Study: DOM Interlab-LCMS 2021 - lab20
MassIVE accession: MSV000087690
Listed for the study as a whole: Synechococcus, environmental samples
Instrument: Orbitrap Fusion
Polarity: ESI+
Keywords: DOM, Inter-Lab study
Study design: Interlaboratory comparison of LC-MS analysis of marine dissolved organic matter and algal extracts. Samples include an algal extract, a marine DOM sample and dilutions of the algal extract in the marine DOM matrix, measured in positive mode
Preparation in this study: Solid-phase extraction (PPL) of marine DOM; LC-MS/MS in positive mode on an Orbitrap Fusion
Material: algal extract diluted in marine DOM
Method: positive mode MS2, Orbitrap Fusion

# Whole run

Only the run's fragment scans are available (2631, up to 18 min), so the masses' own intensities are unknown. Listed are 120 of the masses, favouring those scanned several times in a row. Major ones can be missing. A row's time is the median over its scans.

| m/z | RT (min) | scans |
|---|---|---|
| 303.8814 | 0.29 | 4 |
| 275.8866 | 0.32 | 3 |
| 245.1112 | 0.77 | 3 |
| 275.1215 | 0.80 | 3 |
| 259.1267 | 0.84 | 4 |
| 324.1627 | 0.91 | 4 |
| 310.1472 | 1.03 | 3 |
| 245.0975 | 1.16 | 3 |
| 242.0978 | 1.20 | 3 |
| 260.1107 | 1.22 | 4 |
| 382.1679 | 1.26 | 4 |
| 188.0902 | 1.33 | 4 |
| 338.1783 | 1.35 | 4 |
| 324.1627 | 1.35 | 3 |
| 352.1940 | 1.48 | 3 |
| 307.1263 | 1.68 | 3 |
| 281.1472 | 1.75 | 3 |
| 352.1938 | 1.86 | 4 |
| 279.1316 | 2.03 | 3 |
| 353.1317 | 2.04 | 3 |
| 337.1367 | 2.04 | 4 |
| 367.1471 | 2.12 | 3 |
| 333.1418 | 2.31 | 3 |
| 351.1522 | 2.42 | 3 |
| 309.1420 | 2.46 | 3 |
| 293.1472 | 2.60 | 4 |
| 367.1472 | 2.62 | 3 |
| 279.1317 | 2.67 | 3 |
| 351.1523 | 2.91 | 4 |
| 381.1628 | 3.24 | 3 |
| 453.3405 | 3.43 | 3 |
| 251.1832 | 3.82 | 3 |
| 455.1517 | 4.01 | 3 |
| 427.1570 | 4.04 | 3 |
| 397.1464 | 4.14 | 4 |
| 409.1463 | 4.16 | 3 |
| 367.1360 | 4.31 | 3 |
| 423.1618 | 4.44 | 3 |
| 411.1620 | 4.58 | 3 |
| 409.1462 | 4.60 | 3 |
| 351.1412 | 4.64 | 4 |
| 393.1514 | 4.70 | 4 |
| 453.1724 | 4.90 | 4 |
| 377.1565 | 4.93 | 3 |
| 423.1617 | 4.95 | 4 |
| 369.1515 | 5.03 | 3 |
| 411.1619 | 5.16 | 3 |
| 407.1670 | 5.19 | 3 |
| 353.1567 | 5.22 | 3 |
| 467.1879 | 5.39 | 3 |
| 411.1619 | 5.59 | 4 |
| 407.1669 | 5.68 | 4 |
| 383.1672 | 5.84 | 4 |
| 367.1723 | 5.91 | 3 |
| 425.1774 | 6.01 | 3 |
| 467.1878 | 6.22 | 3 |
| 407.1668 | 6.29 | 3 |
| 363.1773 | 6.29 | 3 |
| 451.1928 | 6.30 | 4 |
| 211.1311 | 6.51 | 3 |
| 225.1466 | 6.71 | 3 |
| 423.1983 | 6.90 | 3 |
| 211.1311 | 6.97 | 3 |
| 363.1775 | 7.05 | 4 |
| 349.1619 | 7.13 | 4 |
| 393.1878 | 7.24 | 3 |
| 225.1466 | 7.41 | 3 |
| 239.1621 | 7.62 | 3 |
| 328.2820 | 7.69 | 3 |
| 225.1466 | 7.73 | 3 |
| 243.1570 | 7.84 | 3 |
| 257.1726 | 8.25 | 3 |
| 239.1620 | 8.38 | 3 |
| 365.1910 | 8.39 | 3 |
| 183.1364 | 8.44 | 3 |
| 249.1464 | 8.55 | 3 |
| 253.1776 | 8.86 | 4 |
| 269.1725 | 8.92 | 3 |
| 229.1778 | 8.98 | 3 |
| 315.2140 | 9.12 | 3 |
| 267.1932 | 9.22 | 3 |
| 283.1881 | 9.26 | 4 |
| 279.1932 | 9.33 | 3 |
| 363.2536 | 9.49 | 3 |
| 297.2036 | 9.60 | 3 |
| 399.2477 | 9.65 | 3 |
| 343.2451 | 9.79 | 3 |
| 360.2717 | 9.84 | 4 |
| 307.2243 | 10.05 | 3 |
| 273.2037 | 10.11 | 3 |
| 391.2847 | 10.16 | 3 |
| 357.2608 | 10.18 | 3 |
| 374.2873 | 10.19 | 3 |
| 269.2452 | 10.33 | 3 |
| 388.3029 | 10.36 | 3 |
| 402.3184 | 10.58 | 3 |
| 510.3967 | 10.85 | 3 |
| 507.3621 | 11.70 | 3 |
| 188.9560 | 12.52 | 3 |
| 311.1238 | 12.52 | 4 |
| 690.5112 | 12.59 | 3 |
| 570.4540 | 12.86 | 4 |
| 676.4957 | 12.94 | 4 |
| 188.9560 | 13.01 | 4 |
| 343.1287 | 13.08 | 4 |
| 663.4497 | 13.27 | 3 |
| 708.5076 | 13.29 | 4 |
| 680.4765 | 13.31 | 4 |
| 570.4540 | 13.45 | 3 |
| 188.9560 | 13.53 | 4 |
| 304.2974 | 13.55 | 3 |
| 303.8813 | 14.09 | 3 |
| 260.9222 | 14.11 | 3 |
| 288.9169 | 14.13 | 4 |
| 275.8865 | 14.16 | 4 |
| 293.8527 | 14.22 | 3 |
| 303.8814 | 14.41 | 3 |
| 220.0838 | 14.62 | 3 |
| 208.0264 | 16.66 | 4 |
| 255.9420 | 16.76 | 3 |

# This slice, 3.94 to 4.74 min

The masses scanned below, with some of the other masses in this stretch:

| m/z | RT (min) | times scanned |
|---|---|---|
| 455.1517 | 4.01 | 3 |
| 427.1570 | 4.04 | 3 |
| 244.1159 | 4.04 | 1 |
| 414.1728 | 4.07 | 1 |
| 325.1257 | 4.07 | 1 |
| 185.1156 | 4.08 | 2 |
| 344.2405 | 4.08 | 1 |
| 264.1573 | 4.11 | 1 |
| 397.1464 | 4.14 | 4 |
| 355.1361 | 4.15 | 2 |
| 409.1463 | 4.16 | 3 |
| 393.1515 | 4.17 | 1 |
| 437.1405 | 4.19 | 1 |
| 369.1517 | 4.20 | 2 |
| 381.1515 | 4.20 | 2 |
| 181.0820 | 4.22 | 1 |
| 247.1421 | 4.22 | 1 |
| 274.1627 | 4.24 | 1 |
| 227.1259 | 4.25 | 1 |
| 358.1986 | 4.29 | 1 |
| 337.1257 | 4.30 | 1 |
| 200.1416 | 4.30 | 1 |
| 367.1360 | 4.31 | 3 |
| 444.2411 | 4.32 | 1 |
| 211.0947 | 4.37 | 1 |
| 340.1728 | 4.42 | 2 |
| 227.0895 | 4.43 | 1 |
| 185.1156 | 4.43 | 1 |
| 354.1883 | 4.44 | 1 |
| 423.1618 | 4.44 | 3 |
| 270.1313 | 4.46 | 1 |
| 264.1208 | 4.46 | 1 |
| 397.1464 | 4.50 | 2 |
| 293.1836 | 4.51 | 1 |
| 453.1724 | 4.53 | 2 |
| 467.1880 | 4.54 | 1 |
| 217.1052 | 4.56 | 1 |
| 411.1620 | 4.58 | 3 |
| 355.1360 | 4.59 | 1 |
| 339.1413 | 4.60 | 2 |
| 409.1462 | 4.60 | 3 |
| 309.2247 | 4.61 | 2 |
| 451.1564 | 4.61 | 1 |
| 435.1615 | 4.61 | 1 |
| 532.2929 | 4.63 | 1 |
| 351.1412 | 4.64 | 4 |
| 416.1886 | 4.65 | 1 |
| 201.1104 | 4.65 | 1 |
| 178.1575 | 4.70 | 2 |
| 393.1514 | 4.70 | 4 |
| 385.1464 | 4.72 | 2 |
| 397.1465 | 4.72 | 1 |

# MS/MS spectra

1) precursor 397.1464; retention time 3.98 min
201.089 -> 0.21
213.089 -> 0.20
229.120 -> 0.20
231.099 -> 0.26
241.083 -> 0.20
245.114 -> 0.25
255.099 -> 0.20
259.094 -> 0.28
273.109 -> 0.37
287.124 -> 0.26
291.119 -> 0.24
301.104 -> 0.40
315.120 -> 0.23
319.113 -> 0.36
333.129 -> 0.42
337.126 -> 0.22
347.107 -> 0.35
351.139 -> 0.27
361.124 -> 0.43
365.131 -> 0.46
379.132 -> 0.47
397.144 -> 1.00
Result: Ion C19H25O9+, likely [M+H]+ of C19H24O9; structure open. Confidence 0.89.
Peaks: m/z 201.089 C13H13O2+ loss of C6H12O7 | m/z 213.089 C14H13O2+ loss of C5H12O7 | m/z 229.120 C15H17O2+ loss of C4H8O7 | m/z 231.099 C14H15O3+ loss of C5H10O6 | m/z 245.114 C15H17O3+ loss of C4H8O6 | m/z 255.099 C16H15O3+ | m/z 259.094 C15H15O4+ loss of C4H10O5 | m/z 273.109 C16H17O4+ loss of C3H8O5 | m/z 287.124 C17H19O4+ loss of C2H6O5 | m/z 291.119 C16H19O5+ loss of C3H6O4 | m/z 301.104 C17H17O5+ | m/z 315.120 C18H19O5+ | m/z 333.129 C18H21O6+ loss of CH2O2 + H2O | m/z 337.126 C17H21O7+ loss of C2H4O2 | m/z 361.124 C19H21O7+ loss of 2 H2O | m/z 397.144 C19H25O9+ precursor

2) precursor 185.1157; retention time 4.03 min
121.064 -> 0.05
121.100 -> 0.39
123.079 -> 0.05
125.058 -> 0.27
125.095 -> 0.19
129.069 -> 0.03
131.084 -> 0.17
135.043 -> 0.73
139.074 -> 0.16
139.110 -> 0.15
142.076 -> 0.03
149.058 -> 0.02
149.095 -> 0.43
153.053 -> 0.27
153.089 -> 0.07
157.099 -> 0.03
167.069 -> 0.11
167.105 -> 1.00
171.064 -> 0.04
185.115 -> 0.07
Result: Ion C10H17O3+, likely [M+H]+ of C10H16O3; structure open. Confidence 0.87.
Peaks: m/z 121.064 C8H9O+ | m/z 121.100 C9H13+ loss of CH2O2 + H2O | m/z 123.079 C8H11O+ loss of C2H6O2 | m/z 125.058 C7H9O2+ loss of C3H8O | m/z 125.095 C8H13O+ loss of C2H4O2 | m/z 131.084 C10H11+ loss of 3 H2O | m/z 139.074 C8H11O2+ loss of C2H6O | m/z 139.110 C9H15O+ loss of CH2O2 | m/z 149.095 C10H13O+ loss of 2 H2O | m/z 153.089 C9H13O2+ loss of CH4O | m/z 167.105 C10H15O2+ loss of H2O | m/z 185.115 C10H17O3+ precursor

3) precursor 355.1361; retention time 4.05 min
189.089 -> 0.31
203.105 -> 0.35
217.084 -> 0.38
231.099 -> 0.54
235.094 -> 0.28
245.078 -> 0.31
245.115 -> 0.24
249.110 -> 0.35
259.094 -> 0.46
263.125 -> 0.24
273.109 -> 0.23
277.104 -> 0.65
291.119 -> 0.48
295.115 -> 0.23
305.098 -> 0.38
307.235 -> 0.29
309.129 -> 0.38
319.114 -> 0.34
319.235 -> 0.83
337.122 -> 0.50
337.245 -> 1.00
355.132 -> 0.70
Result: Ion C17H23O8+, likely [M+H]+ of C17H22O8; structure open. Confidence 0.93.
Peaks: m/z 189.089 C12H13O2+ loss of C5H10O6 | m/z 203.105 C13H15O2+ loss of C4H8O6 | m/z 217.084 C13H13O3+ loss of C4H10O5 | m/z 231.099 C14H15O3+ loss of C3H8O5 | m/z 235.094 C13H15O4+ loss of C4H8O4 | m/z 245.078 C14H13O4+ | m/z 245.115 C15H17O3+ loss of C2H6O5 | m/z 249.110 C14H17O4+ loss of C3H6O4 | m/z 259.094 C15H15O4+ | m/z 263.125 C15H19O4+ loss of C2H4O4 | m/z 273.109 C16H17O4+ | m/z 277.104 C15H17O5+ loss of C2H6O3 | m/z 291.119 C16H19O5+ loss of CH2O2 + H2O | m/z 295.115 C15H19O6+ loss of C2H4O2 | m/z 305.098 C16H17O6+ | m/z 319.114 C17H19O6+ loss of 2 H2O | m/z 355.132 C17H23O8+ precursor

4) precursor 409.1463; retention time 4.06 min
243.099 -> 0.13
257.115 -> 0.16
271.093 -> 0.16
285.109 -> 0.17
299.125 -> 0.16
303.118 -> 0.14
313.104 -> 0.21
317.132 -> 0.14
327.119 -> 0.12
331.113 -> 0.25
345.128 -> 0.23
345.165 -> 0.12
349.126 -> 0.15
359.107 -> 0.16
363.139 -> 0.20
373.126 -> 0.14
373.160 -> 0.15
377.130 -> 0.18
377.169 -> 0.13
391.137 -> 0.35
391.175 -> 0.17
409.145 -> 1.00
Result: Composition C20H25O9+; not identified further. Confidence 1.00.
Peaks: m/z 243.099 C15H15O3+ loss of C5H10O6 | m/z 257.115 C16H17O3+ loss of C4H8O6 | m/z 271.093 C16H15O4+ loss of C4H10O5 | m/z 285.109 C17H17O4+ loss of C3H8O5 | m/z 299.125 C18H19O4+ loss of C2H6O5 | m/z 313.104 C18H17O5+ | m/z 327.119 C19H19O5+ | m/z 363.139 C19H23O7+ loss of CH2O2 | m/z 373.126 C20H21O7+ loss of 2 H2O | m/z 409.145 C20H25O9+ precursor

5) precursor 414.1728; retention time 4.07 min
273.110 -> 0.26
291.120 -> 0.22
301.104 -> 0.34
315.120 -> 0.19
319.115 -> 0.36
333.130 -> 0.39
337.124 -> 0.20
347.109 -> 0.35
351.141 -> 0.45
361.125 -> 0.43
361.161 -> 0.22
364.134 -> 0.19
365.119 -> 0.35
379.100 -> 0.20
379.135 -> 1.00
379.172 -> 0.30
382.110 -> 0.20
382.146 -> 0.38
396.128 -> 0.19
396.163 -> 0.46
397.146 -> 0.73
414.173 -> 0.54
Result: Appears at about the same time as scan 1, and together they fit one molecule, C19H24O9, as [M+H]+ there and [M+NH4]+ here. From this scan alone: Precursor loses NH3 to 397.146, H2O to 396.163, CH4O to 382.146, H2O + NH3 to 379.135. No confident formula. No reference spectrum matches.

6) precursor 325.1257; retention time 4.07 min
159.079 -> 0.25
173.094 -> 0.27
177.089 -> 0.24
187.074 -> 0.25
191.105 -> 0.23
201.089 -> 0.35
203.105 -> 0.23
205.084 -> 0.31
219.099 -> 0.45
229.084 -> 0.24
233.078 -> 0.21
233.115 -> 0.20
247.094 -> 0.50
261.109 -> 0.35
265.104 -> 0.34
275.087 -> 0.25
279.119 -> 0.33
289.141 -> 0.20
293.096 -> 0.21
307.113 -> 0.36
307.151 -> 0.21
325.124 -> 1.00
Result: Ion C16H21O7+, likely [M+H]+ of C16H20O7; structure open. Confidence 0.87.
Peaks: m/z 159.079 C11H11O+ loss of C5H10O6 | m/z 173.094 C12H13O+ loss of C4H8O6 | m/z 177.089 C11H13O2+ loss of C5H8O5 | m/z 187.074 C12H11O2+ loss of C4H10O5 | m/z 191.105 C12H15O2+ loss of C4H6O5 | m/z 201.089 C13H13O2+ loss of C3H8O5 | m/z 203.105 C13H15O2+ loss of C3H6O5 | m/z 205.084 C12H13O3+ loss of C4H8O4 | m/z 219.099 C13H15O3+ loss of C3H6O4 | m/z 229.084 C14H13O3+ | m/z 233.078 C13H13O4+ loss of C3H8O3 | m/z 233.115 C14H17O3+ loss of C2H4O4 | m/z 247.094 C14H15O4+ loss of C2H6O3 | m/z 261.109 C15H17O4+ loss of CH2O2 + H2O | m/z 265.104 C14H17O5+ loss of C2H4O2 | m/z 279.119 C15H19O5+ loss of CH2O2 | m/z 325.124 C16H21O7+ precursor

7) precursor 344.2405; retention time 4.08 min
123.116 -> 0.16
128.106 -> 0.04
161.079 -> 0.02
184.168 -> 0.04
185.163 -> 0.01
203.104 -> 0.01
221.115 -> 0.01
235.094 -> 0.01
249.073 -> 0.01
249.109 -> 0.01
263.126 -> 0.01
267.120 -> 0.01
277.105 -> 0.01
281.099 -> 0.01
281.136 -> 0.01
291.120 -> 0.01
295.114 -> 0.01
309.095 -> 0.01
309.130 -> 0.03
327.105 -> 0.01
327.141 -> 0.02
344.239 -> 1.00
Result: Tentative composition C18H34NO5+. Confidence 0.54.
Peaks: m/z 123.116 C9H15+ | m/z 128.106 C7H14NO+ | m/z 161.079 C7H13O4+ loss of C11H21NO | m/z 184.168 C11H22NO+ loss of C7H12O4 | m/z 344.239 C18H34NO5+ precursor

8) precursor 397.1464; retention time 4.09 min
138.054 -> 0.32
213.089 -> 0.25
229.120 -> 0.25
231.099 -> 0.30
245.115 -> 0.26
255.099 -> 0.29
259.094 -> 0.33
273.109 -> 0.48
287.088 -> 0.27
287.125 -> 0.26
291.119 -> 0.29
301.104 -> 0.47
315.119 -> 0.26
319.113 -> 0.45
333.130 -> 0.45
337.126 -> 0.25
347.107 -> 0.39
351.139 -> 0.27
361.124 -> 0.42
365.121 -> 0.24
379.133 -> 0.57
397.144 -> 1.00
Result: Ion C19H25O9+, likely [M+H]+ of C19H24O9; structure open. Confidence 0.96.
Peaks: m/z 213.089 C14H13O2+ loss of C5H12O7 | m/z 229.120 C15H17O2+ loss of C4H8O7 | m/z 231.099 C14H15O3+ loss of C5H10O6 | m/z 245.115 C15H17O3+ loss of C4H8O6 | m/z 255.099 C16H15O3+ | m/z 259.094 C15H15O4+ loss of C4H10O5 | m/z 273.109 C16H17O4+ loss of C3H8O5 | m/z 287.088 C16H15O5+ | m/z 287.125 C17H19O4+ loss of C2H6O5 | m/z 301.104 C17H17O5+ | m/z 315.119 C18H19O5+ | m/z 333.130 C18H21O6+ loss of CH2O2 + H2O | m/z 337.126 C17H21O7+ loss of C2H4O2 | m/z 361.124 C19H21O7+ loss of 2 H2O | m/z 397.144 C19H25O9+ precursor

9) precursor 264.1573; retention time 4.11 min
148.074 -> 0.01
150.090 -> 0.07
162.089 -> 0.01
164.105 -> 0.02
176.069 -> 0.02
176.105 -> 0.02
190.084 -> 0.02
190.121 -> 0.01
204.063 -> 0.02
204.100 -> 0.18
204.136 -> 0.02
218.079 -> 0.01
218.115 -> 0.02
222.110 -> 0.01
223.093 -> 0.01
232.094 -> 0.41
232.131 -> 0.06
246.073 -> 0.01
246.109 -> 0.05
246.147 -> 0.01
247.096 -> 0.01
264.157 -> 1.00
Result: Ion C15H22NO3+, likely [M+H]+ of C15H21NO3; structure open.

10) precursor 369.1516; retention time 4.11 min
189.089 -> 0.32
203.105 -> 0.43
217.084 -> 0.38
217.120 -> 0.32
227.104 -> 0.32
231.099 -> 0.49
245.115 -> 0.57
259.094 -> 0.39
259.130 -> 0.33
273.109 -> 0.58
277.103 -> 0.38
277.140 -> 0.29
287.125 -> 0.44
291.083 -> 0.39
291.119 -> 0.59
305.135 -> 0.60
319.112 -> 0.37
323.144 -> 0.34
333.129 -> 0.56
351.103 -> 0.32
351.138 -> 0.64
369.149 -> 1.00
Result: Ion C18H25O8+, likely [M+H]+ of C18H24O8; structure open. Confidence 0.90.
Peaks: m/z 189.089 C12H13O2+ loss of C6H12O6 | m/z 203.105 C13H15O2+ loss of C5H10O6 | m/z 217.084 C13H13O3+ loss of C5H12O5 | m/z 217.120 C14H17O2+ loss of C4H8O6 | m/z 227.104 C15H15O2+ | m/z 231.099 C14H15O3+ loss of C4H10O5 | m/z 245.115 C15H17O3+ loss of C3H8O5 | m/z 259.094 C15H15O4+ | m/z 259.130 C16H19O3+ loss of C2H6O5 | m/z 273.109 C16H17O4+ | m/z 277.140 C16H21O4+ loss of C2H4O4 | m/z 287.125 C17H19O4+ | m/z 291.083 C15H15O6+ | m/z 305.135 C17H21O5+ loss of CH2O2 + H2O | m/z 333.129 C18H21O6+ loss of 2 H2O | m/z 369.149 C18H25O8+ precursor

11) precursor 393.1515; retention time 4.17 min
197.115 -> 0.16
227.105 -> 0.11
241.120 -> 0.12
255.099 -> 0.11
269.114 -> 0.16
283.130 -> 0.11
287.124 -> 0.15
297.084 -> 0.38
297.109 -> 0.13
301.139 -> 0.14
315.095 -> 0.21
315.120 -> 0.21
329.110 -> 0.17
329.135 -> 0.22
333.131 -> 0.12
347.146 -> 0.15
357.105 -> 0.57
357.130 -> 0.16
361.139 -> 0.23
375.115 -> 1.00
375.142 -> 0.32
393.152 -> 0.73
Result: Ion C20H25O8+, likely [M+H]+ of C20H24O8; structure open.

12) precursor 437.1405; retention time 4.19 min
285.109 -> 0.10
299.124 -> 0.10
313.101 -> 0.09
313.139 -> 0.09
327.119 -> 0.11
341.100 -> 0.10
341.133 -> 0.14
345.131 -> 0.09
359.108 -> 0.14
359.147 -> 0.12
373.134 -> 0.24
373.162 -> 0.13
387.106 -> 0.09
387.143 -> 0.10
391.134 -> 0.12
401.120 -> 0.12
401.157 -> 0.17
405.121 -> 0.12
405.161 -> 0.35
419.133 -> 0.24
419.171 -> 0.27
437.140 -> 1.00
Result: Ion C21H25O10+, likely [M+H]+ of C21H24O10; structure open.

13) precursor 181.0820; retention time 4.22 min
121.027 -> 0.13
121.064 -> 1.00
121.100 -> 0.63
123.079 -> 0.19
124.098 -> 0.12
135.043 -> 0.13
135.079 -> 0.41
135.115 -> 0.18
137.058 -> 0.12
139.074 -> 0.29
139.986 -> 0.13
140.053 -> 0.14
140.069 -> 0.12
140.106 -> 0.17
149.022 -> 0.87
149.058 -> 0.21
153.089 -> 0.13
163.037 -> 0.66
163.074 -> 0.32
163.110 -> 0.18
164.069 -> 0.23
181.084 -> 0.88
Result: Tentative composition C8H14NaO3+. The call may need more than this one scan.

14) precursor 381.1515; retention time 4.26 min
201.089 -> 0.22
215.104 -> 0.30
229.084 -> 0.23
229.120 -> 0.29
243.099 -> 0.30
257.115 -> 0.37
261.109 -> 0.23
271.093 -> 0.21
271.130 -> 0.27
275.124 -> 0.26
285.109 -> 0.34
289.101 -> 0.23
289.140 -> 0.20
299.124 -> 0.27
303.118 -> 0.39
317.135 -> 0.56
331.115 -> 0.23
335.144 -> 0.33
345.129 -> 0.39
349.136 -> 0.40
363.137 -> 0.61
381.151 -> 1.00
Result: Ion C19H25O8+, likely [M+H]+ of C19H24O8; structure open. Confidence 0.88.
Peaks: m/z 201.089 C13H13O2+ loss of C6H12O6 | m/z 215.104 C14H15O2+ loss of C5H10O6 | m/z 229.084 C14H13O3+ loss of C5H12O5 | m/z 229.120 C15H17O2+ loss of C4H8O6 | m/z 243.099 C15H15O3+ loss of C4H10O5 | m/z 257.115 C16H17O3+ loss of C3H8O5 | m/z 261.109 C15H17O4+ loss of C4H8O4 | m/z 271.093 C16H15O4+ | m/z 271.130 C17H19O3+ loss of C2H6O5 | m/z 275.124 C16H19O4+ loss of C3H6O4 | m/z 285.109 C17H17O4+ | m/z 289.140 C17H21O4+ loss of C2H4O4 | m/z 299.124 C18H19O4+ | m/z 317.135 C18H21O5+ loss of CH2O2 + H2O | m/z 331.115 C18H19O6+ | m/z 345.129 C19H21O6+ loss of 2 H2O | m/z 381.151 C19H25O8+ precursor

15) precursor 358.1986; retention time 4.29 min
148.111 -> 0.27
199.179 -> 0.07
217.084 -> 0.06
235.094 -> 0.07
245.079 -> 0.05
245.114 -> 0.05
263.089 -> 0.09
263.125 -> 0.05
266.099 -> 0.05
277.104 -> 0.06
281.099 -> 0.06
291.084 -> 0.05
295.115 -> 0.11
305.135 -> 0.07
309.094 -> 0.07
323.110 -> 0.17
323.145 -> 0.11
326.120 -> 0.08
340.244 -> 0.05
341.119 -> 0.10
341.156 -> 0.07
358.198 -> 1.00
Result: Tentative composition C21H28NO4+. The call may need more than this one scan.

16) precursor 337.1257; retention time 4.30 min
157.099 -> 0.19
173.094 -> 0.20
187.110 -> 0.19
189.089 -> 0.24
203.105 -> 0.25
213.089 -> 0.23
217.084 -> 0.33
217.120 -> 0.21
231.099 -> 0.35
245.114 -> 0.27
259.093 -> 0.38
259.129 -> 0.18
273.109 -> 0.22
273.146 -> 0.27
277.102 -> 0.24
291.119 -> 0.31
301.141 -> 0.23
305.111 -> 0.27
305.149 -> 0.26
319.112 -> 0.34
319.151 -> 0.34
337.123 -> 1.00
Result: Tentative composition C17H21O7+. Confidence 0.81.
Peaks: m/z 157.099 C12H13+ loss of C5H8O7 | m/z 173.094 C12H13O+ loss of C5H8O6 | m/z 187.110 C13H15O+ loss of C4H6O6 | m/z 189.089 C12H13O2+ loss of C5H8O5 | m/z 203.105 C13H15O2+ loss of C4H6O5 | m/z 213.089 C14H13O2+ loss of C3H8O5 | m/z 217.084 C13H13O3+ loss of C4H8O4 | m/z 217.120 C14H17O2+ loss of C3H4O5 | m/z 231.099 C14H15O3+ loss of C3H6O4 | m/z 245.114 C15H17O3+ loss of C2H4O4 | m/z 259.093 C15H15O4+ loss of C2H6O3 | m/z 273.109 C16H17O4+ loss of CH2O2 + H2O | m/z 291.119 C16H19O5+ loss of CH2O2 | m/z 337.123 C17H21O7+ precursor

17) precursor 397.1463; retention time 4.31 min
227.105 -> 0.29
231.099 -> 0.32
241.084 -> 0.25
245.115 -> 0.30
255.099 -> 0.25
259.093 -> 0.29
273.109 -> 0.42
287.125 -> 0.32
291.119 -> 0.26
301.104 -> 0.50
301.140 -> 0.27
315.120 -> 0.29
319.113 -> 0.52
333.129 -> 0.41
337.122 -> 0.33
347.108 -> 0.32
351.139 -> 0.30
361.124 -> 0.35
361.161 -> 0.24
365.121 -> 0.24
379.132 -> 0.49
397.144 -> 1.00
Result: Ion C19H25O9+, likely [M+H]+ of C19H24O9; structure open. Confidence 0.96.
Peaks: m/z 227.105 C15H15O2+ loss of C4H10O7 | m/z 231.099 C14H15O3+ loss of C5H10O6 | m/z 245.115 C15H17O3+ loss of C4H8O6 | m/z 255.099 C16H15O3+ | m/z 259.093 C15H15O4+ loss of C4H10O5 | m/z 273.109 C16H17O4+ loss of C3H8O5 | m/z 287.125 C17H19O4+ loss of C2H6O5 | m/z 291.119 C16H19O5+ loss of C3H6O4 | m/z 301.104 C17H17O5+ | m/z 301.140 C18H21O4+ loss of CH4O5 | m/z 315.120 C18H19O5+ | m/z 333.129 C18H21O6+ loss of CH2O2 + H2O | m/z 351.139 C18H23O7+ loss of CH2O2 | m/z 361.124 C19H21O7+ loss of 2 H2O | m/z 397.144 C19H25O9+ precursor

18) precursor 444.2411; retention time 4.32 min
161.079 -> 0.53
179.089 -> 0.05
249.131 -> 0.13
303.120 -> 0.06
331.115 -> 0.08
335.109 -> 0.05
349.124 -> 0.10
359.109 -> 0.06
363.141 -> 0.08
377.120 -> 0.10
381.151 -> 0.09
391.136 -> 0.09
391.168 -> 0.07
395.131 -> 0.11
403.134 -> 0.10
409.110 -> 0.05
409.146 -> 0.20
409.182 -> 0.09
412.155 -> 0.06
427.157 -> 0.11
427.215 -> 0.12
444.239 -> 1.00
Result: Precursor loses NH3 to 427.215. Small ions: 161.079 C7H13O4+. No confident formula. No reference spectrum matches.

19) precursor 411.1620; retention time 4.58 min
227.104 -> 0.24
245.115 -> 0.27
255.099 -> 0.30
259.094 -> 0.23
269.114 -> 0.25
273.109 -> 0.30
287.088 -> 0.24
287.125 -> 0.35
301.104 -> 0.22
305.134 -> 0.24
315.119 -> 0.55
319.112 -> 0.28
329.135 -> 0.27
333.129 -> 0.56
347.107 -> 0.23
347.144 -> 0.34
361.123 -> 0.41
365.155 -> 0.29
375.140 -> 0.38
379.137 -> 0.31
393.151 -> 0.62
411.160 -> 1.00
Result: Ion C20H27O9+, likely [M+H]+ of C20H26O9; structure open. Confidence 0.96.
Peaks: m/z 227.104 C15H15O2+ loss of C5H12O7 | m/z 245.115 C15H17O3+ loss of C5H10O6 | m/z 259.094 C15H15O4+ loss of C5H12O5 | m/z 269.114 C17H17O3+ | m/z 273.109 C16H17O4+ loss of C4H10O5 | m/z 287.125 C17H19O4+ loss of C3H8O5 | m/z 301.104 C17H17O5+ | m/z 305.134 C17H21O5+ loss of C3H6O4 | m/z 315.119 C18H19O5+ | m/z 329.135 C19H21O5+ | m/z 333.129 C18H21O6+ loss of C2H6O3 | m/z 365.155 C19H25O7+ loss of CH2O2 | m/z 375.140 C20H23O7+ loss of 2 H2O | m/z 393.151 C20H25O8+ loss of H2O | m/z 411.160 C20H27O9+ precursor

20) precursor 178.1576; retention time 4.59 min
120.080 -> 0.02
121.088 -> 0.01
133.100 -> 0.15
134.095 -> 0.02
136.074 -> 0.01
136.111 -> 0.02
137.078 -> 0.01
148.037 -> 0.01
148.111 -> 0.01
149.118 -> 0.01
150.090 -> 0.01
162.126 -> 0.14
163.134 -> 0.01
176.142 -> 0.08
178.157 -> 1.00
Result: Ion C12H20N+, likely [M+H]+ of C12H19N; structure open. Confidence 0.98. Likely class: Benzene and substituted derivatives.
Peaks: m/z 120.080 C8H10N+ loss of C4H10 | m/z 133.100 C10H13+ loss of C2H7N | m/z 134.095 C9H12N+ loss of C3H8 | m/z 136.111 C9H14N+ loss of C3H6 | m/z 148.111 C10H14N+ loss of C2H6 | m/z 162.126 C11H16N+ loss of CH4 | m/z 178.157 C12H20N+ precursor
Candidates for C12H19N [M+H]+, with the chance of each: 31% 2,6-Diisopropylaniline, CC(C)c1cccc(C(C)C)c1N | 69% not listed

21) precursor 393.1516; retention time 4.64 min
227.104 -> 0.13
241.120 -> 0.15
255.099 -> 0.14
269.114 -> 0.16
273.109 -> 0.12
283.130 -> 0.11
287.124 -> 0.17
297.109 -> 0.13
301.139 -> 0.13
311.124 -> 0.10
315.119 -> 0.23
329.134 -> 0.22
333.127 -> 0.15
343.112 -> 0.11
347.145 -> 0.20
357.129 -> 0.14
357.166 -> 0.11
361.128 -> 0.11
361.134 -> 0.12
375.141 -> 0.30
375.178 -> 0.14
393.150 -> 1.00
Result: Composition C20H25O8+; not identified further. Confidence 1.00.
Peaks: m/z 227.104 C15H15O2+ loss of C5H10O6 | m/z 241.120 C16H17O2+ loss of C4H8O6 | m/z 255.099 C16H15O3+ loss of C4H10O5 | m/z 269.114 C17H17O3+ loss of C3H8O5 | m/z 273.109 C16H17O4+ loss of C4H8O4 | m/z 283.130 C18H19O3+ loss of C2H6O5 | m/z 287.124 C17H19O4+ loss of C3H6O4 | m/z 297.109 C18H17O4+ | m/z 311.124 C19H19O4+ | m/z 315.119 C18H19O5+ loss of C2H6O3 | m/z 329.134 C19H21O5+ loss of CH2O2 + H2O | m/z 347.145 C19H23O6+ loss of CH2O2 | m/z 357.129 C20H21O6+ loss of 2 H2O | m/z 375.141 C20H23O7+ loss of H2O | m/z 393.150 C20H25O8+ precursor

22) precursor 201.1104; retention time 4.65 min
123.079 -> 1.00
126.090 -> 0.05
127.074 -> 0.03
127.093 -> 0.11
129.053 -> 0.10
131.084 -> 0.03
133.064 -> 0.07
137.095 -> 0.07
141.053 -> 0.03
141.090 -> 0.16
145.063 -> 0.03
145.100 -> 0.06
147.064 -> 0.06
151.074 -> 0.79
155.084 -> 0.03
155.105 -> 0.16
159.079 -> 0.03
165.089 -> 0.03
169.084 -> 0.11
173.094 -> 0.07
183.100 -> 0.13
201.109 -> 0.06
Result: Composition C10H17O4+; not identified further. Confidence 0.99.
Peaks: m/z 123.079 C8H11O+ loss of C2H6O3 | m/z 129.053 C6H9O3+ loss of C4H8O | m/z 133.064 C9H9O+ | m/z 137.095 C9H13O+ loss of CH2O2 + H2O | m/z 141.090 C8H13O2+ loss of C2H4O2 | m/z 147.064 C6H11O4+ loss of C4H6 | m/z 151.074 C9H11O2+ | m/z 155.105 C9H15O2+ loss of CH2O2 | m/z 169.084 C9H13O3+ loss of CH4O | m/z 183.100 C10H15O3+ loss of H2O | m/z 201.109 C10H17O4+ precursor

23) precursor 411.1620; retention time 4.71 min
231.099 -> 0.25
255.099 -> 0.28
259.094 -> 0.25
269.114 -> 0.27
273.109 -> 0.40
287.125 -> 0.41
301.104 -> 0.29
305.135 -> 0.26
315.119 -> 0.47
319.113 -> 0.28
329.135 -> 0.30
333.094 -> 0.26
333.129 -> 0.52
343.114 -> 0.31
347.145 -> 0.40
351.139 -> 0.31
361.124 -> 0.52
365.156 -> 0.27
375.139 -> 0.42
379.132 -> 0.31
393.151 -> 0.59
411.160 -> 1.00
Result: Ion C20H27O9+, likely [M+H]+ of C20H26O9; structure open. Confidence 0.95.
Peaks: m/z 231.099 C14H15O3+ loss of C6H12O6 | m/z 259.094 C15H15O4+ loss of C5H12O5 | m/z 269.114 C17H17O3+ | m/z 273.109 C16H17O4+ loss of C4H10O5 | m/z 287.125 C17H19O4+ loss of C3H8O5 | m/z 301.104 C17H17O5+ | m/z 305.135 C17H21O5+ loss of C3H6O4 | m/z 315.119 C18H19O5+ | m/z 329.135 C19H21O5+ | m/z 333.094 C17H17O7+ | m/z 333.129 C18H21O6+ loss of C2H6O3 | m/z 343.114 C19H19O6+ | m/z 347.145 C19H23O6+ loss of CH2O2 + H2O | m/z 361.124 C19H21O7+ | m/z 365.156 C19H25O7+ loss of CH2O2 | m/z 375.139 C20H23O7+ loss of 2 H2O | m/z 393.151 C20H25O8+ loss of H2O | m/z 411.160 C20H27O9+ precursor

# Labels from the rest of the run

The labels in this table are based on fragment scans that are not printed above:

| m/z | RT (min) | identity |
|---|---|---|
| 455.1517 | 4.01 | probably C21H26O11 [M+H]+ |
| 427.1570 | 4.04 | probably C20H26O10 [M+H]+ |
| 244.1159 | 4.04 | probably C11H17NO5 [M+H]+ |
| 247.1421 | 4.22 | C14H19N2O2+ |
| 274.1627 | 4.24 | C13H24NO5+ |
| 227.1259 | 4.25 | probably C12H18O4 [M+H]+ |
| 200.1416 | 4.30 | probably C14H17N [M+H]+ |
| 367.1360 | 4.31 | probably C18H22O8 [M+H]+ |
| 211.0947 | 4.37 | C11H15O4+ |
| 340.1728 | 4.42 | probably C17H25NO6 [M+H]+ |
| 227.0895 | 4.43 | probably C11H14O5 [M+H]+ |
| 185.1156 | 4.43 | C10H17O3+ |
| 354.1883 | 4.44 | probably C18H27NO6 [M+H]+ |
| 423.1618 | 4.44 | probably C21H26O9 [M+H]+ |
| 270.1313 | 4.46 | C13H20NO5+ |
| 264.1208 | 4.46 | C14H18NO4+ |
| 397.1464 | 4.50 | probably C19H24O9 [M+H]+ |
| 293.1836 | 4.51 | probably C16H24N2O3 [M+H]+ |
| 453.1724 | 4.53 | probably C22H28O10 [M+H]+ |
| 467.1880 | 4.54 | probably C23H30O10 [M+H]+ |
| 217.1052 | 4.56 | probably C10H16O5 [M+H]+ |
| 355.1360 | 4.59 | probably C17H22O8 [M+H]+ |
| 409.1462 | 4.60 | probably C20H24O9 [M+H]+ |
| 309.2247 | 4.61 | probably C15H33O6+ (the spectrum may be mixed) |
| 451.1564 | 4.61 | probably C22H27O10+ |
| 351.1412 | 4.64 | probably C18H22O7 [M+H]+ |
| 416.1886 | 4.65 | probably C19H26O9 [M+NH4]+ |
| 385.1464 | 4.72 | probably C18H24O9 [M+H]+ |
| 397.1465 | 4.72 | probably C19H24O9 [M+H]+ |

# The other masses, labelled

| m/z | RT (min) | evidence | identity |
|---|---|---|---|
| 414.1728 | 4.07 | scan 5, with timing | probably [M+NH4]+ of the molecule that gives 397.1464 (C19H24O9) |
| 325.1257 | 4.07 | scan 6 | probably C16H20O7 [M+H]+ |
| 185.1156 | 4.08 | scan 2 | probably C10H16O3 [M+H]+ |
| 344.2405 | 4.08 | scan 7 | tentatively C18H34NO5+ |
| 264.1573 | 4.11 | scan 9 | probably C15H21NO3 [M+H]+ |
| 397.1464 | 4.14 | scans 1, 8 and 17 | probably C19H24O9 [M+H]+ |
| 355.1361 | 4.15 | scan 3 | probably C17H22O8 [M+H]+ |
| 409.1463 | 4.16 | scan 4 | C20H25O9+ |
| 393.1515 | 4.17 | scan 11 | probably C20H24O8 [M+H]+ |
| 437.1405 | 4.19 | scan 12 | probably C21H24O10 [M+H]+ |
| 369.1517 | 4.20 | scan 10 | probably C18H24O8 [M+H]+ |
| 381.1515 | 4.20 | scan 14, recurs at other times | probably C19H24O8 [M+H]+ (perhaps background, or a peak's tail) |
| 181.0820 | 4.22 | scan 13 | tentatively C8H14NaO3+ |
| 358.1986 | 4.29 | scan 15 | tentatively C21H28NO4+ |
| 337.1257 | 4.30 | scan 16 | tentatively C17H21O7+ |
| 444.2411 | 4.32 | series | probably an ethoxylated polymer, in a series 44.026 Da apart in neutral mass |
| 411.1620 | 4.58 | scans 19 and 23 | probably C20H26O9 [M+H]+ |
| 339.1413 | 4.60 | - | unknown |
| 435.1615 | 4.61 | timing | probably [M+H-H2O]+ of the molecule that gives 453.1724 (C22H28O10) |
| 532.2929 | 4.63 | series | probably an ethoxylated polymer, in a series 44.026 Da apart in neutral mass |
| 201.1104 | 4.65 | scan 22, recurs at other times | C10H17O4+ (perhaps background, or a peak's tail) |
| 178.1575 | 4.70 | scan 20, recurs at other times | probably C12H19N [M+H]+ (perhaps background, or a peak's tail) |
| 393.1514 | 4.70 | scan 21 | C20H25O8+ |

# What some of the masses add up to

- At 4.14 min, 2 masses probably come from one molecule, C19H24O9: 397.1464 [M+H]+ and 414.1728 [M+NH4]+.
- At 4.53 min, 2 masses probably come from one molecule, C22H28O10: 453.1724 [M+H]+ and 435.1615 [M+H-H2O]+.